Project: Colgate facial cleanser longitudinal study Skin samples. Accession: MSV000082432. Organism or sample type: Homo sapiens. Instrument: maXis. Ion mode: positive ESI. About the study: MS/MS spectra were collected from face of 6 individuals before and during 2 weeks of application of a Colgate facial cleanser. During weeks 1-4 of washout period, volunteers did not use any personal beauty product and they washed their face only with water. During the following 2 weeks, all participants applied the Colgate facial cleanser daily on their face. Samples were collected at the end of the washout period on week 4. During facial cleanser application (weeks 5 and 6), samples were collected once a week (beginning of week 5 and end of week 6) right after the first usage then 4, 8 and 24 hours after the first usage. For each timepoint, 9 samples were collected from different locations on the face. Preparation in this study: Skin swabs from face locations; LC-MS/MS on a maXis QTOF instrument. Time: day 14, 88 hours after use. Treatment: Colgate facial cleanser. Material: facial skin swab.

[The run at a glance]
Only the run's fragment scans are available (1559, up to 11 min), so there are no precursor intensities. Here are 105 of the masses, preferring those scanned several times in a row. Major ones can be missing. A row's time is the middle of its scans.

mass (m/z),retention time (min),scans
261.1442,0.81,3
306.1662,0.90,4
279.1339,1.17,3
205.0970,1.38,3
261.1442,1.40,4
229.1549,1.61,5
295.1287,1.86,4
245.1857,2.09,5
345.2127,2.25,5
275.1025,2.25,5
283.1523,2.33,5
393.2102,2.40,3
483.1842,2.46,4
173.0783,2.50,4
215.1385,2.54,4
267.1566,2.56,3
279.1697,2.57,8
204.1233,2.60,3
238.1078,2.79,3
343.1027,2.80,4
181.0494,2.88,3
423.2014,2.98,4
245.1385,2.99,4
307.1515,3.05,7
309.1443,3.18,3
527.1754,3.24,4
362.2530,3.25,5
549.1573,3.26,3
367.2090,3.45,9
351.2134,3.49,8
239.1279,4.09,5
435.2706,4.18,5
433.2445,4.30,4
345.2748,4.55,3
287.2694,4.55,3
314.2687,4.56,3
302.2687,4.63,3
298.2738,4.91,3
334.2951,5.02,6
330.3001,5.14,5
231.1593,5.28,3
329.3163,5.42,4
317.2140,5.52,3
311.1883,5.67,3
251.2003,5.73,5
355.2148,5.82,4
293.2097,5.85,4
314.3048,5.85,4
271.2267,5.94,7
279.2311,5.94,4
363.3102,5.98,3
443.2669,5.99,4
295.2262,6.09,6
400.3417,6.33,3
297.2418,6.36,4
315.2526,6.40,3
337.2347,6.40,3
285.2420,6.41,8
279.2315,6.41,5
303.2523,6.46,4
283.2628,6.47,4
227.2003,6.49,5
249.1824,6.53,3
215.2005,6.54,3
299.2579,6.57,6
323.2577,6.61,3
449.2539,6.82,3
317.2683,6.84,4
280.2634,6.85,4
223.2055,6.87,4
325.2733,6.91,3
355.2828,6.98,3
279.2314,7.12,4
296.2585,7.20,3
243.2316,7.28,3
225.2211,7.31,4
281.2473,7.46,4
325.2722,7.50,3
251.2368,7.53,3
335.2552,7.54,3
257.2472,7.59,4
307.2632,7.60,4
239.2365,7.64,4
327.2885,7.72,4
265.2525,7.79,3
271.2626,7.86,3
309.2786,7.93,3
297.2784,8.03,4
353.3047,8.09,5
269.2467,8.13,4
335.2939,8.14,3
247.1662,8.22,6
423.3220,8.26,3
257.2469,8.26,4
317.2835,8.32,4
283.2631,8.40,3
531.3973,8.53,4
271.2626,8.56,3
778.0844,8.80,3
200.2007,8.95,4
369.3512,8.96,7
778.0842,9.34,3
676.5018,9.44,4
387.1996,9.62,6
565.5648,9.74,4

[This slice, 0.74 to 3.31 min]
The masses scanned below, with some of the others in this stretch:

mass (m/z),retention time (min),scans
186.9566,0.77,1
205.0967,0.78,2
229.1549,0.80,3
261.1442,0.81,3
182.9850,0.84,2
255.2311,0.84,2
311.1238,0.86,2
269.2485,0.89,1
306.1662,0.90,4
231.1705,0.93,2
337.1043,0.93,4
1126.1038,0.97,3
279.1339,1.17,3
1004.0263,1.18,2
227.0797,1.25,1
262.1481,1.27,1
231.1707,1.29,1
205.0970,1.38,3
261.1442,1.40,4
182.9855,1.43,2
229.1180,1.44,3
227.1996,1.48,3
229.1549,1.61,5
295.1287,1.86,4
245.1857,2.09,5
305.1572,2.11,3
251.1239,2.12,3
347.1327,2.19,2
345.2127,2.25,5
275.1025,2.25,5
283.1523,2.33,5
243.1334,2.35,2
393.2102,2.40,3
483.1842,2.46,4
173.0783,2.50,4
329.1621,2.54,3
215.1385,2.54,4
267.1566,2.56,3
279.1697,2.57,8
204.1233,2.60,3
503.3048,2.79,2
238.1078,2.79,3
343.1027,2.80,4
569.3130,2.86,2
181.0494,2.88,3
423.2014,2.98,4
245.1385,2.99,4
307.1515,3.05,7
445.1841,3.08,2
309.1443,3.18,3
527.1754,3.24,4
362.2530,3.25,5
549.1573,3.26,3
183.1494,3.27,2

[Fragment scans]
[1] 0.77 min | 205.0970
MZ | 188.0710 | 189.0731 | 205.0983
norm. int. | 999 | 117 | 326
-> Likely Tryptophan, NC(Cc1c[nH]c2ccccc12)C(=O)O (C11H12N2O2, [M+H]+). Estimated probability 0.77. Likely class: Indoles and derivatives.
Structure candidates for C11H12N2O2 [M+H]+, most likely first: Tryptophan, NC(Cc1c[nH]c2ccccc12)C(=O)O: 0.77; not listed: 0.23
Fragment ions: 188.0710 C11H10NO2+ (NH3 lost); 205.0983 precursor

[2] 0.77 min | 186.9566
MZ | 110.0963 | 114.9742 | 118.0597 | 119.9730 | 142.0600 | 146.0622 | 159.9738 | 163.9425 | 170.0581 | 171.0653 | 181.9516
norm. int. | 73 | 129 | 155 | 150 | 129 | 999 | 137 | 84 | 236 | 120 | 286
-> Likely inorganic or metal-containing ion. A better scan would help confirm this. Estimated probability 0.77.

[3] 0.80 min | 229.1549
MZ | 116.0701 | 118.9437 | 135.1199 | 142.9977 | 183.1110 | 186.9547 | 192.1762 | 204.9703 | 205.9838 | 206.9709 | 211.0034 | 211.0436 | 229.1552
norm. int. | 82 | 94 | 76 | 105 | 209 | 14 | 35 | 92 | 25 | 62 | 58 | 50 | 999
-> The ion is C11H21N2O3+. A better scan would help confirm this.

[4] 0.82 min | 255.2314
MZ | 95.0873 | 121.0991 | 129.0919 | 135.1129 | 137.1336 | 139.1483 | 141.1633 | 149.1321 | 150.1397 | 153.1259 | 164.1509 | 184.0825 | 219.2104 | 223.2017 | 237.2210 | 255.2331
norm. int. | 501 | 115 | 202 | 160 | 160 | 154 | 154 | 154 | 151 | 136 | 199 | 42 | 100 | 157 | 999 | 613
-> C16H31O2+; most likely C16H30O2 as [M+H]+. No structure assigned. Estimated probability 0.94.
Fragment ions: 129.0919 C7H13O2+; 137.1336 C10H17+; 139.1483 C10H19+; 141.1633 C10H21+; 219.2104 C16H27+ (2 H2O lost); 237.2210 C16H29O+ (H2O lost); 255.2331 precursor

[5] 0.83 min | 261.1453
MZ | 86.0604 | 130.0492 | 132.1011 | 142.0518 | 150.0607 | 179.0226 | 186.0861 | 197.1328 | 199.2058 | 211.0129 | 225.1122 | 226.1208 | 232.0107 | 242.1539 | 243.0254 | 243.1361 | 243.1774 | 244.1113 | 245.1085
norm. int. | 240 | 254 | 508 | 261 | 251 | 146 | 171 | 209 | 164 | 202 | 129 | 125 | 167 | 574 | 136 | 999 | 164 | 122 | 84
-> Losses from the precursor: H2O to 243.1361. Small ions: 86.0604 C4H8NO+.

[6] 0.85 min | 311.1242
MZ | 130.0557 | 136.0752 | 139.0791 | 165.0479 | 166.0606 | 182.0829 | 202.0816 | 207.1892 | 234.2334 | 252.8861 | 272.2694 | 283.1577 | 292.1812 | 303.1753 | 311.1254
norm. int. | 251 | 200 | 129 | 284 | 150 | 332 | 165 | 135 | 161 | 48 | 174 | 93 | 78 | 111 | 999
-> [M+H]+ of C14H18N2O6; probably Glutamyltyrosine, NC(CCC(=O)NC(Cc1ccc(O)cc1)C(=O)O)C(=O)O or a near isomer.

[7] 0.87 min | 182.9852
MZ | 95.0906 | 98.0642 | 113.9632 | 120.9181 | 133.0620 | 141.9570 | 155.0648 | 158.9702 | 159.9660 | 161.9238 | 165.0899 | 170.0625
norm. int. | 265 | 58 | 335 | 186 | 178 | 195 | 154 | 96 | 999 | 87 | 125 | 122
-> Likely inorganic or metal-containing ion. A better scan would help confirm this. Estimated probability 0.75.

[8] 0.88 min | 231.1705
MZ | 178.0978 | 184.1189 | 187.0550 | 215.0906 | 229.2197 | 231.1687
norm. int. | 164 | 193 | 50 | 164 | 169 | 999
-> Ion formula probably C11H23N2O3+. A better scan would help confirm this.

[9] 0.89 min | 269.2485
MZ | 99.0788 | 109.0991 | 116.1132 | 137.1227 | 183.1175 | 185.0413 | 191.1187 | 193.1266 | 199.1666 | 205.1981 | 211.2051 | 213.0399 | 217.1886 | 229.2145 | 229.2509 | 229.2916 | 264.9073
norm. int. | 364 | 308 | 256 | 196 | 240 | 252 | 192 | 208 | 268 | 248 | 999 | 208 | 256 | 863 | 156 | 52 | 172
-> The ion is C17H33O2+. A better scan would help confirm this.

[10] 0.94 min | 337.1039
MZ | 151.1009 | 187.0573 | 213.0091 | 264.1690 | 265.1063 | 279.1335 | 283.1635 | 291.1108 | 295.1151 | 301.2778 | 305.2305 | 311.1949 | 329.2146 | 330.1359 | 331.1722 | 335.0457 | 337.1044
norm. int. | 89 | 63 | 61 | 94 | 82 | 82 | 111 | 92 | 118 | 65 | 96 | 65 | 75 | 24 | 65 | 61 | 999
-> Ion formula probably C18H18NaO5+. This ion alone may not settle the call.

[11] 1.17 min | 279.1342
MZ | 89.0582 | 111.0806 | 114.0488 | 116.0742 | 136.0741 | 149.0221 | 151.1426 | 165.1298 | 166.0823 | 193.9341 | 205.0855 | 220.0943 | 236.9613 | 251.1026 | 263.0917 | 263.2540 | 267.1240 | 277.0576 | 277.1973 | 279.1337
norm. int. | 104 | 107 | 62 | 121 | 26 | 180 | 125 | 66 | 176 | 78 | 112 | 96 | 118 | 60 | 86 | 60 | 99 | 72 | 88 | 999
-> Ion formula probably C14H19N2O4+. A better scan would help confirm this.

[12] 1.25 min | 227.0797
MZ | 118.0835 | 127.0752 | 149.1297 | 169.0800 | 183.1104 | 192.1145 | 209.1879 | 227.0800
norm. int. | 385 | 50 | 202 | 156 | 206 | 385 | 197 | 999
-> Ion formula probably C11H12N2NaO2+. This ion alone may not settle the call.

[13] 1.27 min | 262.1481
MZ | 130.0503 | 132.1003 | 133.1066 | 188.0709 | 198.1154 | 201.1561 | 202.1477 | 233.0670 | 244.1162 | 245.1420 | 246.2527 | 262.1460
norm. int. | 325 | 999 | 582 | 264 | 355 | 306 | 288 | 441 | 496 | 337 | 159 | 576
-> Losses from the precursor: C5H7NO3 to 133.1066. Small ions: 130.0503 C5H8NO3+.

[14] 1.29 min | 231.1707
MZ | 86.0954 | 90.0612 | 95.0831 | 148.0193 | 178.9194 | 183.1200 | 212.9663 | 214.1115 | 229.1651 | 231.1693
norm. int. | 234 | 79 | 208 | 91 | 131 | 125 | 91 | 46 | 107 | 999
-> The ion is C11H23N2O3+. A better scan would help confirm this.

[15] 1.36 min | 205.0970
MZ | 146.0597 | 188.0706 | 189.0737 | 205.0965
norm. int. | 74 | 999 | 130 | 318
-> Likely Tryptophan, NC(Cc1c[nH]c2ccccc12)C(=O)O (C11H12N2O2, [M+H]+). Estimated probability 0.78. Likely class: Indoles and derivatives.
Structure candidates for C11H12N2O2 [M+H]+, most likely first: Tryptophan, NC(Cc1c[nH]c2ccccc12)C(=O)O: 0.78; not listed: 0.22
Fragment ions: 146.0597 C9H8NO+ (C2H5NO lost); 188.0706 C11H10NO2+ (NH3 lost); 205.0965 precursor

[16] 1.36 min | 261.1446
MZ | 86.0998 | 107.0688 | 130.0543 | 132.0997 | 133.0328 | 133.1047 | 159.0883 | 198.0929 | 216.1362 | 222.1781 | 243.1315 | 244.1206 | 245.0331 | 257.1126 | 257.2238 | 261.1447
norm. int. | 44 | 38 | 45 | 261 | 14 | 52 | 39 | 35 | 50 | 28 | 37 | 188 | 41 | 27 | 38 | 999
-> The ion is C11H21N2O5+.

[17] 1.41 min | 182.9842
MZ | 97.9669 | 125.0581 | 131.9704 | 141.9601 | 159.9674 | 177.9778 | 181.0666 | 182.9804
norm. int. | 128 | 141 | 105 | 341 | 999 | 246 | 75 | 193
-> Likely inorganic or metal-containing ion. Estimated probability 0.80.

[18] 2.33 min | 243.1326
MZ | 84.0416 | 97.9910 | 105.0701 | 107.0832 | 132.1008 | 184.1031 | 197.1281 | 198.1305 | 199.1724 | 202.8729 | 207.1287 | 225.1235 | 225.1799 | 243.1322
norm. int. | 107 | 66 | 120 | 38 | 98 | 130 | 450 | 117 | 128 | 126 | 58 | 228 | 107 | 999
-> C11H19N2O4+; most likely C11H18N2O4 as [M+H]+. No structure assigned. Estimated probability 0.94.
Structure candidates for C11H18N2O4 [M+H]+, most likely first: Pyroglutamylleucine, CC(C)CC(NC(=O)C1CCC(=O)N1)C(=O)O: 0.46; PyroglutamylIsoleucine, CCC(C)C(NC(=O)C1CCC(=O)N1)C(=O)O: 0.10; 2-[(5-oxopyrrolidine-2-carbonyl)amino]hexanoic acid, CCCCC(NC(=O)C1CCC(=O)N1)C(=O)O: 0.03; not listed: 0.41
Fragment ions: 105.0701 C8H9+; 132.1008 C6H14NO2+; 197.1281 C10H17N2O2+ (CH2O2 lost); 225.1235 C11H17N2O3+ (H2O lost); 243.1322 precursor

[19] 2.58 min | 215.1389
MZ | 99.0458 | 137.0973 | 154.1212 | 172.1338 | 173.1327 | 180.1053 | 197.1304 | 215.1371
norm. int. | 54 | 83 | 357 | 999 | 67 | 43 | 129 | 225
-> The ion is C10H19N2O3+. Estimated probability 1.00.
Fragment ions: 137.0973 C9H13O+ (CH6N2O2 lost); 154.1212 C9H16NO+ (CH3NO2 lost); 172.1338 C9H18NO2+ (HNCO lost); 215.1371 precursor

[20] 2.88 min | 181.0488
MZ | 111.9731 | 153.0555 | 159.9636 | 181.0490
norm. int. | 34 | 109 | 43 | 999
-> C9H9O4+; most likely C9H8O4 as [M+H]+. No structure assigned. Estimated probability 0.91.
Structure candidates for C9H8O4 [M+H]+, most likely first: 3-(3-oxopent-4-enyl)furan-2,5-dione, C=CC(=O)CCC1=CC(=O)OC1=O: 0.10; COc1cc2c(cc1C=O)OCO2: 0.04; not listed: 0.86
Fragment ions: 153.0555 C8H9O3+ (CO lost); 181.0490 precursor

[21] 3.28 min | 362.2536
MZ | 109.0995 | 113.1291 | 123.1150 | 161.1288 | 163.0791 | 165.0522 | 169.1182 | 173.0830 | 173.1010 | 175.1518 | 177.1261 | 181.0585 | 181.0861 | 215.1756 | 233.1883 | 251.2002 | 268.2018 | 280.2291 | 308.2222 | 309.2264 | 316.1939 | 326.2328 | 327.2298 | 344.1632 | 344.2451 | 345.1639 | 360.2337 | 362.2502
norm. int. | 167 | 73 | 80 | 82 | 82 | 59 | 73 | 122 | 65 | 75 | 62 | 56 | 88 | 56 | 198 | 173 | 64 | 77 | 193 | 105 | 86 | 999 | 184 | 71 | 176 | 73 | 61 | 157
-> C18H36NO6+; most likely C18H35NO6 as [M+H]+. No structure assigned. Estimated probability 0.92. Likely class: Carboxylic acids and derivatives.
Structure candidates for C18H35NO6 [M+H]+, most likely first: O=C(O)CNC(=O)CCCCCCCC(O)C(O)CCCCCCO (in silico): 0.17; not listed: 0.83
Fragment ions: 177.1261 C12H17O+; 181.0861 C10H13O3+; 233.1883 C16H25O+; 251.2002 C16H27O2+; 280.2291 C17H30NO2+; 308.2222 C18H30NO3+ (3 H2O lost); 309.2264 C15H33O6+ (C3H3N lost); 326.2328 C18H32NO4+ (2 H2O lost); 344.2451 C18H34NO5+ (H2O lost); 362.2502 precursor

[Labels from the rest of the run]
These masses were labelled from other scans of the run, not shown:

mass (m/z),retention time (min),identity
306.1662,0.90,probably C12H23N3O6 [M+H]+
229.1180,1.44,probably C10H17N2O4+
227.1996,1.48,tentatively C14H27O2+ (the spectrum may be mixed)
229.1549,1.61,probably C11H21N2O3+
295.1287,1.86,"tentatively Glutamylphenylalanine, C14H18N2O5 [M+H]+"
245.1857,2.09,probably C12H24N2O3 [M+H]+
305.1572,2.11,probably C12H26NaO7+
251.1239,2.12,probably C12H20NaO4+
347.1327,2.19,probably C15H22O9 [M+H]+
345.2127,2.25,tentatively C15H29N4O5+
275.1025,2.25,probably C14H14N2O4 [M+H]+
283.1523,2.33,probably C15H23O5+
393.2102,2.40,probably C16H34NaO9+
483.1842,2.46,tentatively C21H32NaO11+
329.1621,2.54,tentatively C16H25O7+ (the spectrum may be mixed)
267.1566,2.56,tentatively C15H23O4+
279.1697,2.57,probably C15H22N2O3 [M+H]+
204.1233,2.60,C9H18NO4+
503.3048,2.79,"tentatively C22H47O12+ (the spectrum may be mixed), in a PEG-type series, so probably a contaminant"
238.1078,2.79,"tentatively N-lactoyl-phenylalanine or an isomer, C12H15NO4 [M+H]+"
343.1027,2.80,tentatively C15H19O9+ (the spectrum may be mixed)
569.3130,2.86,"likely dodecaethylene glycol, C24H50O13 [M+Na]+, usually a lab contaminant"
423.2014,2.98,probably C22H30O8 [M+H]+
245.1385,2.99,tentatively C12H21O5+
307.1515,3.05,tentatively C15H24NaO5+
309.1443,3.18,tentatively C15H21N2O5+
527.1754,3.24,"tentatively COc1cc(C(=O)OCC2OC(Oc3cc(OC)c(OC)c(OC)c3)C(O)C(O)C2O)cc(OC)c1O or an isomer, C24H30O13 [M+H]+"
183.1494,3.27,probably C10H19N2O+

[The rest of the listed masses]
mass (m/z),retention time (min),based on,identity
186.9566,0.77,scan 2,probably an inorganic or metal-containing ion
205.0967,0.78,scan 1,"likely Tryptophan, C11H12N2O2 [M+H]+"
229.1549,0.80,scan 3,probably C11H21N2O3+
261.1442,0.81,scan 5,unlabelled
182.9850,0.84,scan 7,probably an inorganic or metal-containing ion
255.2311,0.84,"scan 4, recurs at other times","probably C16H30O2 [M+H]+ (perhaps background, or a peak's tail)"
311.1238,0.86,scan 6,"likely Glutamyltyrosine or an isomer, C14H18N2O6 [M+H]+"
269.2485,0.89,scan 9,probably C17H33O2+
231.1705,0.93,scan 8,tentatively C11H23N2O3+
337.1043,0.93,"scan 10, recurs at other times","tentatively C18H18NaO5+ (perhaps background, or a peak's tail)"
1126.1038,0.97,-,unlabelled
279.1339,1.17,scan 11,tentatively C14H19N2O4+
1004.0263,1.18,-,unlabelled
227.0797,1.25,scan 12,tentatively C11H12N2NaO2+
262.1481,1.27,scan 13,unlabelled
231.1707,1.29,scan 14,probably C11H23N2O3+
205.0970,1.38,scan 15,"likely Tryptophan, C11H12N2O2 [M+H]+"
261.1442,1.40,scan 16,probably C11H21N2O5+
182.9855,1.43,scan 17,probably an inorganic or metal-containing ion
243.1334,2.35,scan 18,probably C11H18N2O4 [M+H]+
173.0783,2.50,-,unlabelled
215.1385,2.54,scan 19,C10H19N2O3+
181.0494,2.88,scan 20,probably C9H8O4 [M+H]+
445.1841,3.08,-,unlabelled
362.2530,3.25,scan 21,probably C18H35NO6 [M+H]+
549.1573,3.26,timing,probably [M+Na]+ of the molecule that gives 527.1754 (C24H30O13)

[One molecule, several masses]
- At 3.24 min, 2 masses probably come from one molecule, tentatively COc1cc(C(=O)OCC2OC(Oc3cc(OC)c(OC)c(OC)c3)C(O)C(O)C2O)cc(OC)c1O or an isomer (C24H30O13): 527.1754 [M+H]+ and 549.1573 [M+Na]+.